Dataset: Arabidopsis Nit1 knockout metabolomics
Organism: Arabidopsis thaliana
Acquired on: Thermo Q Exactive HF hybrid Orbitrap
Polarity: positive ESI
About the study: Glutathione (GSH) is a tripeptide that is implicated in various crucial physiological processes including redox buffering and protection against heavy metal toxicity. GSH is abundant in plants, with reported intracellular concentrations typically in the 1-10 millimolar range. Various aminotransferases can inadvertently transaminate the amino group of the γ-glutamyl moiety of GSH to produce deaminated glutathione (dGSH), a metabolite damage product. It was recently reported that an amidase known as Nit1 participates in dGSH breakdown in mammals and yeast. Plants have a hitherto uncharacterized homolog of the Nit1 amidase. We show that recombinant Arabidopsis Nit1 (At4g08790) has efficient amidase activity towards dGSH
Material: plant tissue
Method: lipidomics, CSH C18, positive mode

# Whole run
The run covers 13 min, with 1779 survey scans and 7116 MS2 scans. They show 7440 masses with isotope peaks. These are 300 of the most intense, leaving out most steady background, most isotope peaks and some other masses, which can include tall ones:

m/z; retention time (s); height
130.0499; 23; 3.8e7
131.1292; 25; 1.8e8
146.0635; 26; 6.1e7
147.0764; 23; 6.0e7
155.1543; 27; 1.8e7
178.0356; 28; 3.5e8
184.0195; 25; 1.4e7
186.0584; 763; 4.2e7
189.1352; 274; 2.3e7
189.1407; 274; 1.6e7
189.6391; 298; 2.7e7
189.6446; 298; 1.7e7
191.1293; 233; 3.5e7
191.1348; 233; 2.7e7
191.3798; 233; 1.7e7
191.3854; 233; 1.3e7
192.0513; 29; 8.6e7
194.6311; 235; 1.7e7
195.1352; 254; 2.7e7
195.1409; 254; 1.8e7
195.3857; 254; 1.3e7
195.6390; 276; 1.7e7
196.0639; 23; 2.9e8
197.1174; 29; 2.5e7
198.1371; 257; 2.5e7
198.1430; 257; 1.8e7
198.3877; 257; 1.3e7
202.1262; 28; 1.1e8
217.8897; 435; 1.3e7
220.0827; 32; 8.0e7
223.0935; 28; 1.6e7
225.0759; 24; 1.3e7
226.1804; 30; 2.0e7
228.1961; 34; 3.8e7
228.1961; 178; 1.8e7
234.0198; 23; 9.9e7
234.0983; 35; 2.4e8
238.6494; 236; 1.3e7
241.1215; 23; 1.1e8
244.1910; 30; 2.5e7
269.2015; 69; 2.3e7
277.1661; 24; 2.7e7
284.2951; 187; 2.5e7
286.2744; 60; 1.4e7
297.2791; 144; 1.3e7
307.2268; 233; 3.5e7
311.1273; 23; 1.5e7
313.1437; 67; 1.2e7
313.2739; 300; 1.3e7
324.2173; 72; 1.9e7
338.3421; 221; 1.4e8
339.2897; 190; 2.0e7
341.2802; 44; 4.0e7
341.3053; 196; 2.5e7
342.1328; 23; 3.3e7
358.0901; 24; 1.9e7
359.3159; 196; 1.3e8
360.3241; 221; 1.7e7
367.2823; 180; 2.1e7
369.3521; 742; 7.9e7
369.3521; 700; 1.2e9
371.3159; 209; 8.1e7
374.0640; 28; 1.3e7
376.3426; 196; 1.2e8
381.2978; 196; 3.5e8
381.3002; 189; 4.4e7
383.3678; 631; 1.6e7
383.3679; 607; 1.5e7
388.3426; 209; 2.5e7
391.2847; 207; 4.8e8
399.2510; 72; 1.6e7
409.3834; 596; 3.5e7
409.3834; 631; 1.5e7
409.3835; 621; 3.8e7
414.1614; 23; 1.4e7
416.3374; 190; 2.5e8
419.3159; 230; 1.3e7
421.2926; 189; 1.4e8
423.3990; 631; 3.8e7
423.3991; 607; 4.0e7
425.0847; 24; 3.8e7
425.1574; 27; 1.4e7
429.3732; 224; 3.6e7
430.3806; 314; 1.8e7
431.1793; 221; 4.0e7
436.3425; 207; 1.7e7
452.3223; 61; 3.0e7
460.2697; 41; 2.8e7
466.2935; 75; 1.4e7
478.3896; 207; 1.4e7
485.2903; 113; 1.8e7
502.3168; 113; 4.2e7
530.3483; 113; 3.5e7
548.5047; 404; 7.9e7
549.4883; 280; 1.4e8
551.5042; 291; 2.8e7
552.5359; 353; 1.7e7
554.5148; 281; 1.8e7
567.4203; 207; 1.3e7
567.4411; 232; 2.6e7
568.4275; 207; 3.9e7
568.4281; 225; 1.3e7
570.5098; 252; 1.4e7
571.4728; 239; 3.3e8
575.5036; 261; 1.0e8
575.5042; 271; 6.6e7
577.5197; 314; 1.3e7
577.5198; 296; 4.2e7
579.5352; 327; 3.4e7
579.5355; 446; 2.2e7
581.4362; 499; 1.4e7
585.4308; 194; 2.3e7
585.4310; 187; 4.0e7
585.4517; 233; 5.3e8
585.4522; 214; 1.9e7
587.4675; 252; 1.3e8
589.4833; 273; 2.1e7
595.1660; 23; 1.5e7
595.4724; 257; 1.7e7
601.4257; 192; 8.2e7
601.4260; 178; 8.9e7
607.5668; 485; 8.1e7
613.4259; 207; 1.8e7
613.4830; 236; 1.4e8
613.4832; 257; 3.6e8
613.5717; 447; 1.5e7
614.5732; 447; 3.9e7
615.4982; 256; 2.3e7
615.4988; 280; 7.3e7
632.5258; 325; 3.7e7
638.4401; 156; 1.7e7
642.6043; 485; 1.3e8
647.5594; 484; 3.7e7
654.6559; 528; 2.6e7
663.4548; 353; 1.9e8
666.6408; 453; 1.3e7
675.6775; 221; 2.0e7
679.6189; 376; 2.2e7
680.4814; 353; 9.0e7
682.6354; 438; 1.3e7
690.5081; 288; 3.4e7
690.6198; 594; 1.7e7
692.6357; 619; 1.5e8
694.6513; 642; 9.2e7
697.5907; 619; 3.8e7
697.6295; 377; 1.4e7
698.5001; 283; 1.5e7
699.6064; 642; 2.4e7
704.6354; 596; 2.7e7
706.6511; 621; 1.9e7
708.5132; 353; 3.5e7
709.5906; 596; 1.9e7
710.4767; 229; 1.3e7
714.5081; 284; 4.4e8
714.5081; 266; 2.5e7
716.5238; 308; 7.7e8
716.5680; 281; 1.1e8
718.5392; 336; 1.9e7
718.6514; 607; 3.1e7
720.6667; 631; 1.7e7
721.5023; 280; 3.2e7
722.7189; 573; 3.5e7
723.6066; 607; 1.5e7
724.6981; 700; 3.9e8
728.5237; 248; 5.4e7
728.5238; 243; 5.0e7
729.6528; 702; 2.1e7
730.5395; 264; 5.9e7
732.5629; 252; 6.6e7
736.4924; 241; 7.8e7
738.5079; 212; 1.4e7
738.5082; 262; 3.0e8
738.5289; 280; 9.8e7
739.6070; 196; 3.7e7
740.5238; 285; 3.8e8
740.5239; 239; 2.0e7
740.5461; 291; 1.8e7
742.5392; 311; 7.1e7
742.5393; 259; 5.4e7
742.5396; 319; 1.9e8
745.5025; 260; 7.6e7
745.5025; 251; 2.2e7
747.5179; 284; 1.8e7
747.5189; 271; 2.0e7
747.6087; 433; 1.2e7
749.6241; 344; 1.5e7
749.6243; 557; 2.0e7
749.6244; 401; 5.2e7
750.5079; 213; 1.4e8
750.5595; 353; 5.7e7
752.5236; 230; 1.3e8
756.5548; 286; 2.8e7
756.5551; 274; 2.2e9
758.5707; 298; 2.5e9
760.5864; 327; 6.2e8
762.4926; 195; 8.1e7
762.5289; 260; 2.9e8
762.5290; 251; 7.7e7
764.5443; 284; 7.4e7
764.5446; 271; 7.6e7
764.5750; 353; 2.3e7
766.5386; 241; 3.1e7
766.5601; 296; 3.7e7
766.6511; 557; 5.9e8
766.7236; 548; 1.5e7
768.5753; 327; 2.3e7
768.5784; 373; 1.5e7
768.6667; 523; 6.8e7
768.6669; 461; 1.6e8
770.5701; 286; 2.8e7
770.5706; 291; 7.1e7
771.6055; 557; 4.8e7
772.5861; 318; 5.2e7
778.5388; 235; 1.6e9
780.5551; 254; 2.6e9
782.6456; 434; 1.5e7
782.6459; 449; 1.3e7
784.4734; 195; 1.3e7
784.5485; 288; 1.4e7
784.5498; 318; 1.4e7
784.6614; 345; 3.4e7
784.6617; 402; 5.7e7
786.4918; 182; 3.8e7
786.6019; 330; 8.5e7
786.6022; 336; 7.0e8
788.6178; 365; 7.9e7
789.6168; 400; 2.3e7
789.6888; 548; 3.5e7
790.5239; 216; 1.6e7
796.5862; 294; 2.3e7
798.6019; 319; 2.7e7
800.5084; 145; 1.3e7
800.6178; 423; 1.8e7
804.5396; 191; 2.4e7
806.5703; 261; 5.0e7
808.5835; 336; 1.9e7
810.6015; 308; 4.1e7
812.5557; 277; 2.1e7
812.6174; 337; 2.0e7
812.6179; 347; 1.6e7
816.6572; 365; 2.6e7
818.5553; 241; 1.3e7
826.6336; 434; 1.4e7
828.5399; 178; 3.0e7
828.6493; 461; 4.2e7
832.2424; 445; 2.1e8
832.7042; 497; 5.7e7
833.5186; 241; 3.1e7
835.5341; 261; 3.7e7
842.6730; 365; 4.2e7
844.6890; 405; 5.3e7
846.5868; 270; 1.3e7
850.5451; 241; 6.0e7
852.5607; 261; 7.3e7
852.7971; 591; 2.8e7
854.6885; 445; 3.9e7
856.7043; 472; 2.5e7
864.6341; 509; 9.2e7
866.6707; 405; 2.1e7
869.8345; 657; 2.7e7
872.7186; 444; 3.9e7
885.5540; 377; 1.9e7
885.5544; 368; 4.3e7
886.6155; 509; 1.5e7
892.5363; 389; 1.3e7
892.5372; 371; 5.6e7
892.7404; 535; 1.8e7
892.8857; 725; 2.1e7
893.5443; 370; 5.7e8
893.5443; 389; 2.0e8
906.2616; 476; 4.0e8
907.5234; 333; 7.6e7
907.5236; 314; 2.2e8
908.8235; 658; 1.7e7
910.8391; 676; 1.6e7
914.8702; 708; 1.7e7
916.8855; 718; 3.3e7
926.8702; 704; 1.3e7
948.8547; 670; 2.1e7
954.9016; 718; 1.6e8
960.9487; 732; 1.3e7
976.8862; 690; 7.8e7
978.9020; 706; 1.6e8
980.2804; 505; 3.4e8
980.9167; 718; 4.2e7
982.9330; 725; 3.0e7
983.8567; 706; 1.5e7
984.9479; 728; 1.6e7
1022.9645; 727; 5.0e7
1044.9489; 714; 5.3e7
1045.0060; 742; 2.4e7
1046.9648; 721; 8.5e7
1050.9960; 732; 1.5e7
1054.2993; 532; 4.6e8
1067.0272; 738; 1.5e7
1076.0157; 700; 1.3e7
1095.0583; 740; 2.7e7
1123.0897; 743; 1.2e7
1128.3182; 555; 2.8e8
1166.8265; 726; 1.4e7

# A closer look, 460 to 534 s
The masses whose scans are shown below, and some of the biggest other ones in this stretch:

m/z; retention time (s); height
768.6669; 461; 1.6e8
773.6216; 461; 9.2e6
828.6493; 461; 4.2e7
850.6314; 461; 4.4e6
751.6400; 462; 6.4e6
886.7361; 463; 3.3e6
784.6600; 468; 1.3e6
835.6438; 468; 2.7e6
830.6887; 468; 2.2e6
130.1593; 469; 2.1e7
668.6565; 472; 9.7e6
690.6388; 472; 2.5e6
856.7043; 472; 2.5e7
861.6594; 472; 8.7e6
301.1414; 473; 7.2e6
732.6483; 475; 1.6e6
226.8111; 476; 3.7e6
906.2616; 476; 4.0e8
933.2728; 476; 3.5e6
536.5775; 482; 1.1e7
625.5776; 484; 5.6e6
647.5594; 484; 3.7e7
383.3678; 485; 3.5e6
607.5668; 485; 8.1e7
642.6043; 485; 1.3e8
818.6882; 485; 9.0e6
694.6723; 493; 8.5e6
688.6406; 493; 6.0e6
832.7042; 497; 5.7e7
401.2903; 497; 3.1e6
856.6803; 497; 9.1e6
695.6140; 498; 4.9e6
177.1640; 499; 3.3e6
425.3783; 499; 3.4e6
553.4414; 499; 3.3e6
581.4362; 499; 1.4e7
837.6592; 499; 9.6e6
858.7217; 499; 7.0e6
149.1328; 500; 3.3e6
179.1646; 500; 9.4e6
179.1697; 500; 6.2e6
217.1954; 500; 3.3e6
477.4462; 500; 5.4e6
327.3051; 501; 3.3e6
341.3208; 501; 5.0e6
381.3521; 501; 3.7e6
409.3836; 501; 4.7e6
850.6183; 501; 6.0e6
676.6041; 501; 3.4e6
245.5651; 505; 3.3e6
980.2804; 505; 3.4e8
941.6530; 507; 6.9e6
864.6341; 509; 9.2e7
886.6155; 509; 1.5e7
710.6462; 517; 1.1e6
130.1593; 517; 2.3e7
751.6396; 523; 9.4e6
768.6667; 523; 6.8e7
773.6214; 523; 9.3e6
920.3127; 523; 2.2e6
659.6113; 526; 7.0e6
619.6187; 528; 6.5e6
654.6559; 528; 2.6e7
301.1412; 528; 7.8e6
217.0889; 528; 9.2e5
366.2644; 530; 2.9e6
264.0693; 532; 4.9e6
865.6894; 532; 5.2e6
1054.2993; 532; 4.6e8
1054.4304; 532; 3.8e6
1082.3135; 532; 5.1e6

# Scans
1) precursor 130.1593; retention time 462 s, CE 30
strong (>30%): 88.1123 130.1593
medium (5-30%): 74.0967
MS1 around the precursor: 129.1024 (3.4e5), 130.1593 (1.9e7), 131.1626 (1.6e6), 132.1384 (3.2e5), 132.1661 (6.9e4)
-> Composition C8H20N+; not identified further. Estimated probability 1.00. Class: Organonitrogen compounds.
Fragment ions: 74.0967 C4H12N+ loss of C4H8; 88.1123 C5H14N+ loss of C3H6; 130.1593 precursor

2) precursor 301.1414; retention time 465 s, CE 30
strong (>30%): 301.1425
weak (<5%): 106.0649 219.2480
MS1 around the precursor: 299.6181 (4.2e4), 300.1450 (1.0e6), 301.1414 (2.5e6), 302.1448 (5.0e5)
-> Best ion formula, uncertain: C16H22NaO4+. This scan alone may not settle the call.

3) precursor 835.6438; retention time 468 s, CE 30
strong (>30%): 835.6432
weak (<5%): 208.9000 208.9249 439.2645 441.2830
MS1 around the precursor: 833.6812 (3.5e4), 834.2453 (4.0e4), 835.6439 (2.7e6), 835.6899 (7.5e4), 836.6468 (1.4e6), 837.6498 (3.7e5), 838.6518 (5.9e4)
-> [M+Na]+ of C51H88O7; a weak lead is 16:0-Glc-Stigmasterol, CCCCCCCCCCCCCCCC(=O)OCC1OC(OC2CCC3(C)C(=CCC4C3CCC3(C)C(C(C)C=CC(CC)C(C)C)CCC43)C2)C(O)C(O)C1O or something close to it. Estimated probability 0.56.
Fragment ions: 441.2830 C22H42NaO7+; 835.6432 precursor

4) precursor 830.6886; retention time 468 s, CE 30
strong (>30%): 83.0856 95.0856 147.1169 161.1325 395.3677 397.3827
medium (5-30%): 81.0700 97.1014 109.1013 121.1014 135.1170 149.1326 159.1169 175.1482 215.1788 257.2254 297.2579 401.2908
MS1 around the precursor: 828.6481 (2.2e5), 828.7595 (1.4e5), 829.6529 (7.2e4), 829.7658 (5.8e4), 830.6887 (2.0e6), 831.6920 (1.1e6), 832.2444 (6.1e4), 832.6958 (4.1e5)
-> Comes out with scan 3, and together they fit one molecule, C51H88O7, as [M+Na]+ there and [M+NH4]+ here. [M+NH4]+ of C51H88O7; a weak lead is 16:0-Glc-Stigmasterol, CCCCCCCCCCCCCCCC(=O)OCC1OC(OC2CCC3(C)C(=CCC4C3CCC3(C)C(C(C)C=CC(CC)C(C)C)CCC43)C2)C(O)C(O)C1O or something close to it. Estimated probability 0.51. Class: Steroids and steroid derivatives.
Fragment ions: 81.0700 C6H9+; 83.0856 C6H11+; 95.0856 C7H11+; 97.1014 C7H13+; 109.1013 C8H13+; 135.1170 C10H15+; 147.1169 C11H15+; 149.1326 C11H17+; 159.1169 C12H15+; 161.1325 C12H17+; 175.1482 C13H19+; 215.1788 C16H23+; 297.2579 C22H33+; 395.3677 C29H47+; 397.3827 C29H49+; 401.2908 C22H41O6+

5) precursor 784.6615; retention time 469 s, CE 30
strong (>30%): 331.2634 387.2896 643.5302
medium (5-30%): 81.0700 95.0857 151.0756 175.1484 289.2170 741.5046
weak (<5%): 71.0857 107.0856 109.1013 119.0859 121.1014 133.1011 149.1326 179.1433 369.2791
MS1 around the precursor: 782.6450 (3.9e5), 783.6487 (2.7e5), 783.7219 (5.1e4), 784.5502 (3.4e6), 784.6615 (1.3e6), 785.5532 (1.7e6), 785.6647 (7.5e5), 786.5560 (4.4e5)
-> Low-mass fragments fit 151.0756 C9H11O2+, 95.0857 C7H11+, 81.0700 C6H9+. The spectrum may be mixed.

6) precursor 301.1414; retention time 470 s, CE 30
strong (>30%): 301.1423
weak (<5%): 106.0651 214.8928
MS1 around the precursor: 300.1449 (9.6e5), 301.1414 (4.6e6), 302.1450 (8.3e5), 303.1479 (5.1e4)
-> Composition C16H22NaO4+; not identified further. This ion alone may not settle the call.

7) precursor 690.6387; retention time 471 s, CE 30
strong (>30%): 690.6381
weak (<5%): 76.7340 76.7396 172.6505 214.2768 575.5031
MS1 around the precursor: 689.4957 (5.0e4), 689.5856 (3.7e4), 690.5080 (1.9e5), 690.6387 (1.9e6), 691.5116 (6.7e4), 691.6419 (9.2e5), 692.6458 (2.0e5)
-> Composition C42H85NNaO4+; not identified further. This ion alone may not settle the call.

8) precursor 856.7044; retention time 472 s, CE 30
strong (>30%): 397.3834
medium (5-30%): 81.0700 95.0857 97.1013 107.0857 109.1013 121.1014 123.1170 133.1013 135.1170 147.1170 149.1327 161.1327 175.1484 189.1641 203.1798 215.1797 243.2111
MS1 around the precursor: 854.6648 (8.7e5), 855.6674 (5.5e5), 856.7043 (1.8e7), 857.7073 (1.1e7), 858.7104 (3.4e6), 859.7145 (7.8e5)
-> [M+NH4]+ of C53H90O7; a weak lead is CCCCCCC=CCC=CCCCCCCC(=O)OCC1OC(OC2CCC3(C)C(=CCC4C3CCC3(C)C(C(C)CCC(CC)C(C)C)CCC43)C2)C(O)C(O)C1O or something close to it. Estimated probability 0.52. Class: Steroids and steroid derivatives.
Ranked candidates for C53H90O7 [M+NH4]+: CCCCCCC=CCC=CCCCCCCC(=O)OCC1OC(OC2CCC3(C)C(=CCC4C3CCC3(C)C(C(C)CCC(CC)C(C)C)CCC43)C2)C(O)C(O)C1O (21%); CCCCCC=CCC=CCCCCCCCC(=O)OC1C(O)C(CO)OC(OC2CCC3(C)C(=CCC4C3CCC3(C)C(C(C)CCC(CC)C(C)C)CCC43)C2)C1O (5%); other (74%)
Fragment ions: 81.0700 C6H9+; 95.0857 C7H11+; 97.1013 C7H13+; 107.0857 C8H11+; 109.1013 C8H13+; 123.1170 C9H15+; 133.1013 C10H13+; 135.1170 C10H15+; 147.1170 C11H15+; 149.1327 C11H17+; 161.1327 C12H17+; 175.1484 C13H19+; 189.1641 C14H21+; 203.1798 C15H23+; 215.1797 C16H23+; 243.2111 C18H27+; 397.3834 C29H49+

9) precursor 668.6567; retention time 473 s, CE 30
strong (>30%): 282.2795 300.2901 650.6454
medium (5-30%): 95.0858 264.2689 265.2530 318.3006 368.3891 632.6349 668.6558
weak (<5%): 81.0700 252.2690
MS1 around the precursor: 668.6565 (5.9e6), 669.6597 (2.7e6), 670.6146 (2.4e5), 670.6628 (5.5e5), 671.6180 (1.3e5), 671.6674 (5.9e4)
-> Likely the lipid Cer 42:0;O3 (C42H85NO4, [M+H]+). Estimated probability 0.72.
Fragment ions: 81.0700 C6H9+; 95.0858 C7H11+; 252.2690 C17H34N+; 264.2689 C18H34N+; 265.2530 C18H33O+; 282.2795 C18H36NO+; 300.2901 C18H38NO2+; 318.3006 C18H40NO3+; 368.3891 C24H50NO+; 632.6349 C42H82NO2+ loss of 2 H2O; 650.6454 C42H84NO3+ loss of H2O; 668.6558 precursor

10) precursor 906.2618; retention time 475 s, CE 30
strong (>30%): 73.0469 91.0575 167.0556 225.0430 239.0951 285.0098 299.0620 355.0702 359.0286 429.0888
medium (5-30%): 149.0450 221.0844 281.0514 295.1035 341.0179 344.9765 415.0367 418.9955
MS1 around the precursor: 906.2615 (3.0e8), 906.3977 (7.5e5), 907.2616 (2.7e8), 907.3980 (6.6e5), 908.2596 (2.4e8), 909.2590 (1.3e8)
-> Likely siloxane background ion. Estimated probability 0.95.

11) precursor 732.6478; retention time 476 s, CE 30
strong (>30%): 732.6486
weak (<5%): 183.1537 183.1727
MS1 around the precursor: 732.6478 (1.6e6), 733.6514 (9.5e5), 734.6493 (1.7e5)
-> Composition C44H87NNaO5+; not identified further. This ion alone may not settle the call.

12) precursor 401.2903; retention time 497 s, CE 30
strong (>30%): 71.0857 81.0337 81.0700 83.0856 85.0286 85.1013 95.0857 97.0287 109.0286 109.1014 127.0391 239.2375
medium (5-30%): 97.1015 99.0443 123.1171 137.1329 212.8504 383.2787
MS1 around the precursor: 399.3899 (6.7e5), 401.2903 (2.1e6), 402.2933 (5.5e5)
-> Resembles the [M+H]+ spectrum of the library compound (CCCCCCCCCCCCCCCC(=O)OCC(O)c1oc(O)c(O)c1O, m/z 415.2690); the precursor differs by +H2 -O. Formula C22H40O6, [M+H]+. The formula is firmer than the structure.
Fragment ions: 71.0857 C5H11+; 81.0337 C5H5O+; 81.0700 C6H9+; 83.0856 C6H11+; 85.0286 C4H5O2+; 85.1013 C6H13+; 95.0857 C7H11+; 97.0287 C5H5O2+; 97.1015 C7H13+; 99.0443 C5H7O2+; 109.1014 C8H13+; 123.1171 C9H15+; 127.0391 C6H7O3+; 137.1329 C10H17+; 239.2375 C16H31O+ loss of C6H10O5

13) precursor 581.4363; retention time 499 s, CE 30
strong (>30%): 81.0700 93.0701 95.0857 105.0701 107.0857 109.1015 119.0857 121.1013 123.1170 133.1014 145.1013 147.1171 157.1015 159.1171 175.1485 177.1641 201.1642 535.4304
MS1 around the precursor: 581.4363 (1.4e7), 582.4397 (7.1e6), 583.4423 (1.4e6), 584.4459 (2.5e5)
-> Best ion formula, uncertain: C41H57O2+. Estimated probability 0.72.
Fragment ions: 81.0700 C6H9+; 93.0701 C7H9+; 95.0857 C7H11+; 105.0701 C8H9+; 107.0857 C8H11+; 109.1015 C8H13+; 119.0857 C9H11+; 123.1170 C9H15+; 133.1014 C10H13+; 145.1013 C11H13+; 147.1171 C11H15+; 157.1015 C12H13+; 159.1171 C12H15+; 175.1485 C13H19+; 177.1641 C13H21+; 201.1642 C15H21+; 535.4304 C40H55+ loss of CH2O2

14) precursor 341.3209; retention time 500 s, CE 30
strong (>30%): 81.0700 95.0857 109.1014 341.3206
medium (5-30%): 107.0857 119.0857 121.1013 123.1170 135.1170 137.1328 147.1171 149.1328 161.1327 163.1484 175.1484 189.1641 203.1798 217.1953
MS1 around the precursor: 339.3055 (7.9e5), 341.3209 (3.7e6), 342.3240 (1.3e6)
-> Composition C25H41+; not identified further. Estimated probability 1.00.
Fragment ions: 81.0700 C6H9+; 95.0857 C7H11+; 107.0857 C8H11+; 109.1014 C8H13+; 119.0857 C9H11+; 123.1170 C9H15+; 135.1170 C10H15+; 137.1328 C10H17+; 147.1171 C11H15+ loss of C14H26; 149.1328 C11H17+ loss of C14H24; 161.1327 C12H17+ loss of C13H24; 163.1484 C12H19+ loss of C13H22; 175.1484 C13H19+ loss of C12H22; 189.1641 C14H21+ loss of C11H20; 203.1798 C15H23+ loss of C10H18; 217.1953 C16H25+ loss of C9H16; 341.3206 precursor

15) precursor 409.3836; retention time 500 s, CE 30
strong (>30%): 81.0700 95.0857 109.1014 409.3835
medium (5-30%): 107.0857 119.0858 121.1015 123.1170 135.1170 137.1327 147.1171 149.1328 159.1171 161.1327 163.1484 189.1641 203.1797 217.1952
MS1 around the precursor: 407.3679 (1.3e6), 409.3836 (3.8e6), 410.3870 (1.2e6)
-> Composition C30H49+; not identified further. Estimated probability 1.00.
Fragment ions: 81.0700 C6H9+; 95.0857 C7H11+; 107.0857 C8H11+; 109.1014 C8H13+; 119.0858 C9H11+; 123.1170 C9H15+; 135.1170 C10H15+; 137.1327 C10H17+; 147.1171 C11H15+; 149.1328 C11H17+; 159.1171 C12H15+; 161.1327 C12H17+; 163.1484 C12H19+; 189.1641 C14H21+; 203.1797 C15H23+; 217.1952 C16H25+ loss of C14H24; 409.3835 precursor

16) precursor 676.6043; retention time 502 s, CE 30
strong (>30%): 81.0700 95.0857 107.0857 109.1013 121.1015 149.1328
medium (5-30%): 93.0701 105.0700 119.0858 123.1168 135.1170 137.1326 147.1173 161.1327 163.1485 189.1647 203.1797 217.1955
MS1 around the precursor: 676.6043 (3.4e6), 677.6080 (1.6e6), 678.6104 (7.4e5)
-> C46H78NO2+; most likely C46H74O2 as [M+NH4]+. No structure assigned. Estimated probability 0.92.
Fragment ions: 81.0700 C6H9+; 93.0701 C7H9+; 95.0857 C7H11+; 105.0700 C8H9+; 107.0857 C8H11+; 109.1013 C8H13+; 119.0858 C9H11+; 123.1168 C9H15+; 135.1170 C10H15+; 137.1326 C10H17+; 147.1173 C11H15+; 149.1328 C11H17+; 161.1327 C12H17+; 163.1485 C12H19+; 189.1647 C14H21+; 203.1797 C15H23+; 217.1955 C16H25+

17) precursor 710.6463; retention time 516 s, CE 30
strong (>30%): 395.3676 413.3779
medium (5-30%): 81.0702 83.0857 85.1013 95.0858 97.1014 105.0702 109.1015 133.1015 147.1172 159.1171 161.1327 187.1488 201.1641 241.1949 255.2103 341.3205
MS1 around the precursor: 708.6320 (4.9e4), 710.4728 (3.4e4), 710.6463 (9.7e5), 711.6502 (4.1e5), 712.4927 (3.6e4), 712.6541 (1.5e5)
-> C47H84NO3+; most likely C47H80O3 as [M+NH4]+. No structure assigned. Estimated probability 0.97. Class: Steroids and steroid derivatives.
Fragment ions: 81.0702 C6H9+; 83.0857 C6H11+; 85.1013 C6H13+; 95.0858 C7H11+; 97.1014 C7H13+; 105.0702 C8H9+; 109.1015 C8H13+; 133.1015 C10H13+; 147.1172 C11H15+; 159.1171 C12H15+; 161.1327 C12H17+; 187.1488 C14H19+; 201.1641 C15H21+; 241.1949 C18H25+; 255.2103 C19H27+; 341.3205 C25H41+; 395.3676 C29H47+; 413.3779 C29H49O+

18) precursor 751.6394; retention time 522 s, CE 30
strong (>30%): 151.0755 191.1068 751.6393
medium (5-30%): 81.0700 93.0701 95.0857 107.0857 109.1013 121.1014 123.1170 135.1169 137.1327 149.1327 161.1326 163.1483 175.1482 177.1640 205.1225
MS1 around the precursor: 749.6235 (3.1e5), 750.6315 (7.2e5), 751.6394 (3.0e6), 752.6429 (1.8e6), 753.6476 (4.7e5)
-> Best ion formula, uncertain: C53H83O2+. Estimated probability 0.76. Class: Prenol lipids.
Ranked candidates for C53H82O2 [M+H]+: plastochromanol 8, CC(C)=CCCC(C)=CCCC(C)=CCCC(C)=CCCC(C)=CCCC(C)=CCCC(C)=CCCC(C)=CCCC1(C)CCc2cc(O)c(C)c(C)c2O1 (8%); plastoquinol-9, CC(C)=CCCC(C)=CCCC(C)=CCCC(C)=CCCC(C)=CCCC(C)=CCCC(C)=CCCC(C)=CCCC(C)=CCc1cc(O)c(C)c(C)c1O (8%); other (84%)
Fragment ions: 81.0700 C6H9+; 93.0701 C7H9+; 95.0857 C7H11+; 107.0857 C8H11+; 109.1013 C8H13+; 123.1170 C9H15+; 135.1169 C10H15+; 137.1327 C10H17+; 149.1327 C11H17+; 151.0755 C9H11O2+; 161.1326 C12H17+; 163.1483 C12H19+; 175.1482 C13H19+; 177.1640 C13H21+; 191.1068 C12H15O2+; 205.1225 C13H17O2+; 751.6393 precursor

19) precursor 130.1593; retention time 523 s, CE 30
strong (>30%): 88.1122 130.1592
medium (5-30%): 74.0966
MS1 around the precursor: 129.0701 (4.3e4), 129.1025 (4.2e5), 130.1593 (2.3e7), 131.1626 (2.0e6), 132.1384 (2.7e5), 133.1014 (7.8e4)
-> Composition C8H20N+; not identified further. Estimated probability 1.00. Class: Organonitrogen compounds.
Fragment ions: 74.0966 C4H12N+ loss of C4H8; 88.1122 C5H14N+ loss of C3H6; 130.1592 precursor

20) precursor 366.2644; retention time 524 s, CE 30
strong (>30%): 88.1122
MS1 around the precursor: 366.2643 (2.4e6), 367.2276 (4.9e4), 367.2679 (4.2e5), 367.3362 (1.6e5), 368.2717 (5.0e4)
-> Best ion formula, uncertain: C21H36NO4+. Estimated probability 0.83.
Fragment ions: 88.1122 C5H14N+

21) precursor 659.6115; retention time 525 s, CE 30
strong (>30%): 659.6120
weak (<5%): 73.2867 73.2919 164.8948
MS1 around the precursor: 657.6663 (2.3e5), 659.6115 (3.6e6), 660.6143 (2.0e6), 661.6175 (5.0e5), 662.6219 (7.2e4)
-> Best ion formula, uncertain: C45H80NaO+. This ion alone may not settle the call.

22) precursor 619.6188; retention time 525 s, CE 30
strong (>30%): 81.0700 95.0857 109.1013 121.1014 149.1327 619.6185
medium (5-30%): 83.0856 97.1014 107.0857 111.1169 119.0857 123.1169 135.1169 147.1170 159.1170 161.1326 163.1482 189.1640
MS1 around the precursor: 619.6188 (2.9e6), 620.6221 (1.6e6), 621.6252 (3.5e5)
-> Tentative formulas, best first: C45H79+, score 0.56. Under C45H79+: fragment formulas: 189.1640 C14H21+, 163.1482 C12H19+, 161.1326 C12H17+, 159.1170 C12H15+, 149.1327 C11H17+, 147.1170 C11H15+, 135.1169 C10H15+, 123.1169 C9H15+, 119.0857 C9H11+, 111.1169 C8H15+, 109.1013 C8H13+, 107.0857 C8H11+, 97.1014 C7H13+, 95.0857 C7H11+, 83.0856 C6H11+, 81.0700 C6H9+.

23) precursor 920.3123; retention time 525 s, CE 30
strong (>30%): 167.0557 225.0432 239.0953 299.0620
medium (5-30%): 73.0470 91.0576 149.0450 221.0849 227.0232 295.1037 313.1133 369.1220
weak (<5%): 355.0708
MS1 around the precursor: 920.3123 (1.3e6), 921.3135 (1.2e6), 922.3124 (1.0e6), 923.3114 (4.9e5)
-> Likely siloxane background ion. Estimated probability 0.95.

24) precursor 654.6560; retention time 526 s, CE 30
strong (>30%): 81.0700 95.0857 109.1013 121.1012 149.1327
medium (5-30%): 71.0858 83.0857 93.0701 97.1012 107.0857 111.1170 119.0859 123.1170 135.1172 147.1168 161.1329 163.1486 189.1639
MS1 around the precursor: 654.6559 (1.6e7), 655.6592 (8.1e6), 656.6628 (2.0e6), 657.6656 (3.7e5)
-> Best ion formula, uncertain: C45H84NO+. Estimated probability 0.76.
Ranked candidates for C45H80O [M+NH4]+: CC(=CCO)CCC=C(C)CCC=C(C)CCC=C(C)CCC=C(C)CCC=C(C)CCCC(C)CCCC(C)CCCC(C)C (14%); CCCCCCCCC=CCCCCCCCCCC(C)CCCC(C)C1CCC2C3CC=C4CC(O)CCC4(C)C3CCC12C (12%); other (74%)
Fragment ions: 71.0858 C5H11+; 81.0700 C6H9+; 83.0857 C6H11+; 93.0701 C7H9+; 95.0857 C7H11+; 97.1012 C7H13+; 107.0857 C8H11+; 109.1013 C8H13+; 111.1170 C8H15+; 119.0859 C9H11+; 123.1170 C9H15+; 135.1172 C10H15+; 147.1168 C11H15+; 149.1327 C11H17+; 161.1329 C12H17+; 163.1486 C12H19+; 189.1639 C14H21+

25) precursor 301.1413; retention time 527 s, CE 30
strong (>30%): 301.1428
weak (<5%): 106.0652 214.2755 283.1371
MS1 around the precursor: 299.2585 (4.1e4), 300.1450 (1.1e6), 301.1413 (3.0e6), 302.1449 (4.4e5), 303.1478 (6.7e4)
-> Composition C16H22NaO4+; not identified further. This scan alone may not settle the call.

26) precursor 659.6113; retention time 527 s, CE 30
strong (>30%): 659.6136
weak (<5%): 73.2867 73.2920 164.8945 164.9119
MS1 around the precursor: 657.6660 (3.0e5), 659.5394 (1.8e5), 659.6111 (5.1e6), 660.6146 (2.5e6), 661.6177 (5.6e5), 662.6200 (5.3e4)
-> Best ion formula, uncertain: C45H80NaO+. This ion alone may not settle the call.

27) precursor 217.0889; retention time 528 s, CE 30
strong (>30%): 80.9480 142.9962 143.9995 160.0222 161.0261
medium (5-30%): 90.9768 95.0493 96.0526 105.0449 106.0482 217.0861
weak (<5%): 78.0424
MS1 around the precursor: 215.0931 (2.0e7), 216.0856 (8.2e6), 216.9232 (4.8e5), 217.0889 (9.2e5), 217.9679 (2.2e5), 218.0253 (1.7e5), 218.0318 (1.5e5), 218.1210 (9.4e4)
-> Mass differences fit C4H8 to 161.0261. Low-mass fragments fit 95.0493 C6H7O+.

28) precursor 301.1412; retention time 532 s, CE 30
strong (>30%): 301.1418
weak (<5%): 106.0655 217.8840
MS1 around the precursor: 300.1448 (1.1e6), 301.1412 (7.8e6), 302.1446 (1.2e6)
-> Composition C16H22NaO4+; not identified further. This scan alone may not settle the call.

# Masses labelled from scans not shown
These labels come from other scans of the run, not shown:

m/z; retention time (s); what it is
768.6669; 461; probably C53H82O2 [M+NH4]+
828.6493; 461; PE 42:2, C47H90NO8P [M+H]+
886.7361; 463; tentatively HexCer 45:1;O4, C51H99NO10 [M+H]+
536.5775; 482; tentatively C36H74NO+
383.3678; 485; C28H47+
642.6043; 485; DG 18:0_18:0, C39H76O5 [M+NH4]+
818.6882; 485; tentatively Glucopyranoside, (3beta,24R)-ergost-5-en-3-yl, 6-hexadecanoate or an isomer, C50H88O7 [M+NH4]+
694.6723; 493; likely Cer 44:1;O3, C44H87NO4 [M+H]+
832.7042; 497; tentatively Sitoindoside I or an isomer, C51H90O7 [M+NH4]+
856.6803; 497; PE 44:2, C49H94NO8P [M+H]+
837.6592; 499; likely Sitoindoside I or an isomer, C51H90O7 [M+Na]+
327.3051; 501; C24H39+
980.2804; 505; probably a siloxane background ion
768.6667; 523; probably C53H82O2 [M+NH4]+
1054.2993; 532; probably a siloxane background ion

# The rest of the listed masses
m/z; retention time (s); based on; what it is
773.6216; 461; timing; probably [M+Na]+ of the molecule that gives 768.6669 (C53H82O2)
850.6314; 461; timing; probably [M+Na]+ of the molecule that gives 828.6493 (PE 42:2)
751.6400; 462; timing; probably [M+H]+ of the molecule that gives 768.6669 (C53H82O2)
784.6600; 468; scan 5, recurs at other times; no label (perhaps background, or a peak's tail)
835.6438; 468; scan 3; tentatively 16:0-Glc-Stigmasterol or an isomer, C51H88O7 [M+Na]+
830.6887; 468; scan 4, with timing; probably [M+NH4]+ of the molecule that gives 835.6438 (tentatively 16:0-Glc-Stigmasterol or an isomer)
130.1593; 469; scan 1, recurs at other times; C8H20N+ (perhaps background, or a peak's tail)
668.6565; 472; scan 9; likely Cer 42:0;O3, C42H85NO4 [M+H]+
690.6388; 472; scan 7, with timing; probably [M+Na]+ of the molecule that gives 668.6565 (likely Cer 42:0;O3)
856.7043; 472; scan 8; tentatively CCCCCCC=CCC=CCCCCCCC(=O)OCC1OC(OC2CCC3(C)C(=CCC4C3CCC3(C)C(C(C)CCC(CC)C(C)C)CCC43)C2)C(O)C(O)C1O or an isomer, C53H90O7 [M+NH4]+
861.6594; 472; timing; probably [M+Na]+ of the molecule that gives 856.7043 (C53H90O7)
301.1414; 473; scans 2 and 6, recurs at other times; tentatively C16H22NaO4+ (perhaps background, or a peak's tail)
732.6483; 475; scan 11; probably C44H87NNaO5+
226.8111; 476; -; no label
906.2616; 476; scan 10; probably a siloxane background ion
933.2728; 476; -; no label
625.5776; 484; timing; probably [M+H]+ of the molecule that gives 642.6043 (DG 18:0_18:0)
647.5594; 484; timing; probably [M+Na]+ of the molecule that gives 642.6043 (DG 18:0_18:0)
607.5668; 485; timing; probably [M+H-H2O]+ of the molecule that gives 642.6043 (DG 18:0_18:0)
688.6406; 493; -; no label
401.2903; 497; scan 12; probably C22H40O6 [M+H]+
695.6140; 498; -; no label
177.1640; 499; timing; probably an in-source fragment of the molecule that gives 581.4362 (tentatively C41H57O2+)
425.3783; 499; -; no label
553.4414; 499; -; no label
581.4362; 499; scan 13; tentatively C41H57O2+
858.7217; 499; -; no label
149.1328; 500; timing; probably an in-source fragment of the molecule that gives 676.6041 (C46H74O2)
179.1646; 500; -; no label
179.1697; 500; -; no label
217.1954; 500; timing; probably an in-source fragment of the molecule that gives 676.6041 (C46H74O2)
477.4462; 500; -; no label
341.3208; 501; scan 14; C25H41+
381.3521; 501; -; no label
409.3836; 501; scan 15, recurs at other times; C30H49+ (perhaps background, or a peak's tail)
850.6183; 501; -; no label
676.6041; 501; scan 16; probably C46H74O2 [M+NH4]+
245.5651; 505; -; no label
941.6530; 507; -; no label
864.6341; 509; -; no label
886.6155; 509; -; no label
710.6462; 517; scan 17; probably C47H80O3 [M+NH4]+
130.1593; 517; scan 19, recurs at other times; C8H20N+ (perhaps background, or a peak's tail)
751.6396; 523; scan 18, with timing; probably [M+H]+ of the molecule that gives 768.6667 (C53H82O2)
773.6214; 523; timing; probably [M+Na]+ of the molecule that gives 768.6667 (C53H82O2)
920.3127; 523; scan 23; probably a siloxane background ion
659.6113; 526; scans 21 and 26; tentatively C45H80NaO+
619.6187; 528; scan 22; no label
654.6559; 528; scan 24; tentatively C45H84NO+
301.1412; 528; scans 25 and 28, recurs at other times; probably C16H22NaO4+ (perhaps background, or a peak's tail)
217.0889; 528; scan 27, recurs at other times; no label (perhaps background, or a peak's tail)
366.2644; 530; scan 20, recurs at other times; tentatively C21H36NO4+ (perhaps background, or a peak's tail)
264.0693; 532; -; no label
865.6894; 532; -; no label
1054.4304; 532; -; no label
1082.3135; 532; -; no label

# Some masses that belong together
- At 461 s, 2 masses probably come from one molecule, PE 42:2 (C47H90NO8P): 828.6493 [M+H]+ and 850.6314 [M+Na]+.
- At 461 s, 3 masses probably come from one molecule, C53H82O2: 768.6669 [M+NH4]+, 751.6400 [M+H]+ and 773.6216 [M+Na]+.
- At 468 s, 2 masses probably come from one molecule, tentatively 16:0-Glc-Stigmasterol or an isomer (C51H88O7): 835.6438 [M+Na]+ and 830.6887 [M+NH4]+.
- At 472 s, 2 masses probably come from one molecule, likely Cer 42:0;O3 (C42H85NO4): 668.6565 [M+H]+ and 690.6388 [M+Na]+.
- At 472 s, 2 masses probably come from one molecule, tentatively CCCCCCC=CCC=CCCCCCCC(=O)OCC1OC(OC2CCC3(C)C(=CCC4C3CCC3(C)C(C(C)CCC(CC)C(C)C)CCC43)C2)C(O)C(O)C1O or an isomer (C53H90O7): 856.7043 [M+NH4]+ and 861.6594 [M+Na]+.
- At 485 s, 4 masses probably come from one molecule, DG 18:0_18:0 (C39H76O5): 642.6043 [M+NH4]+, 625.5776 [M+H]+, 647.5594 [M+Na]+ and 607.5668 [M+H-H2O]+.
- At 501 s, 3 masses probably come from one molecule, C46H74O2: 676.6041 [M+NH4]+, 149.1328 fragment and 217.1954 fragment.
- At 523 s, 3 masses probably come from one molecule, C53H82O2: 768.6667 [M+NH4]+, 751.6396 [M+H]+ and 773.6214 [M+Na]+.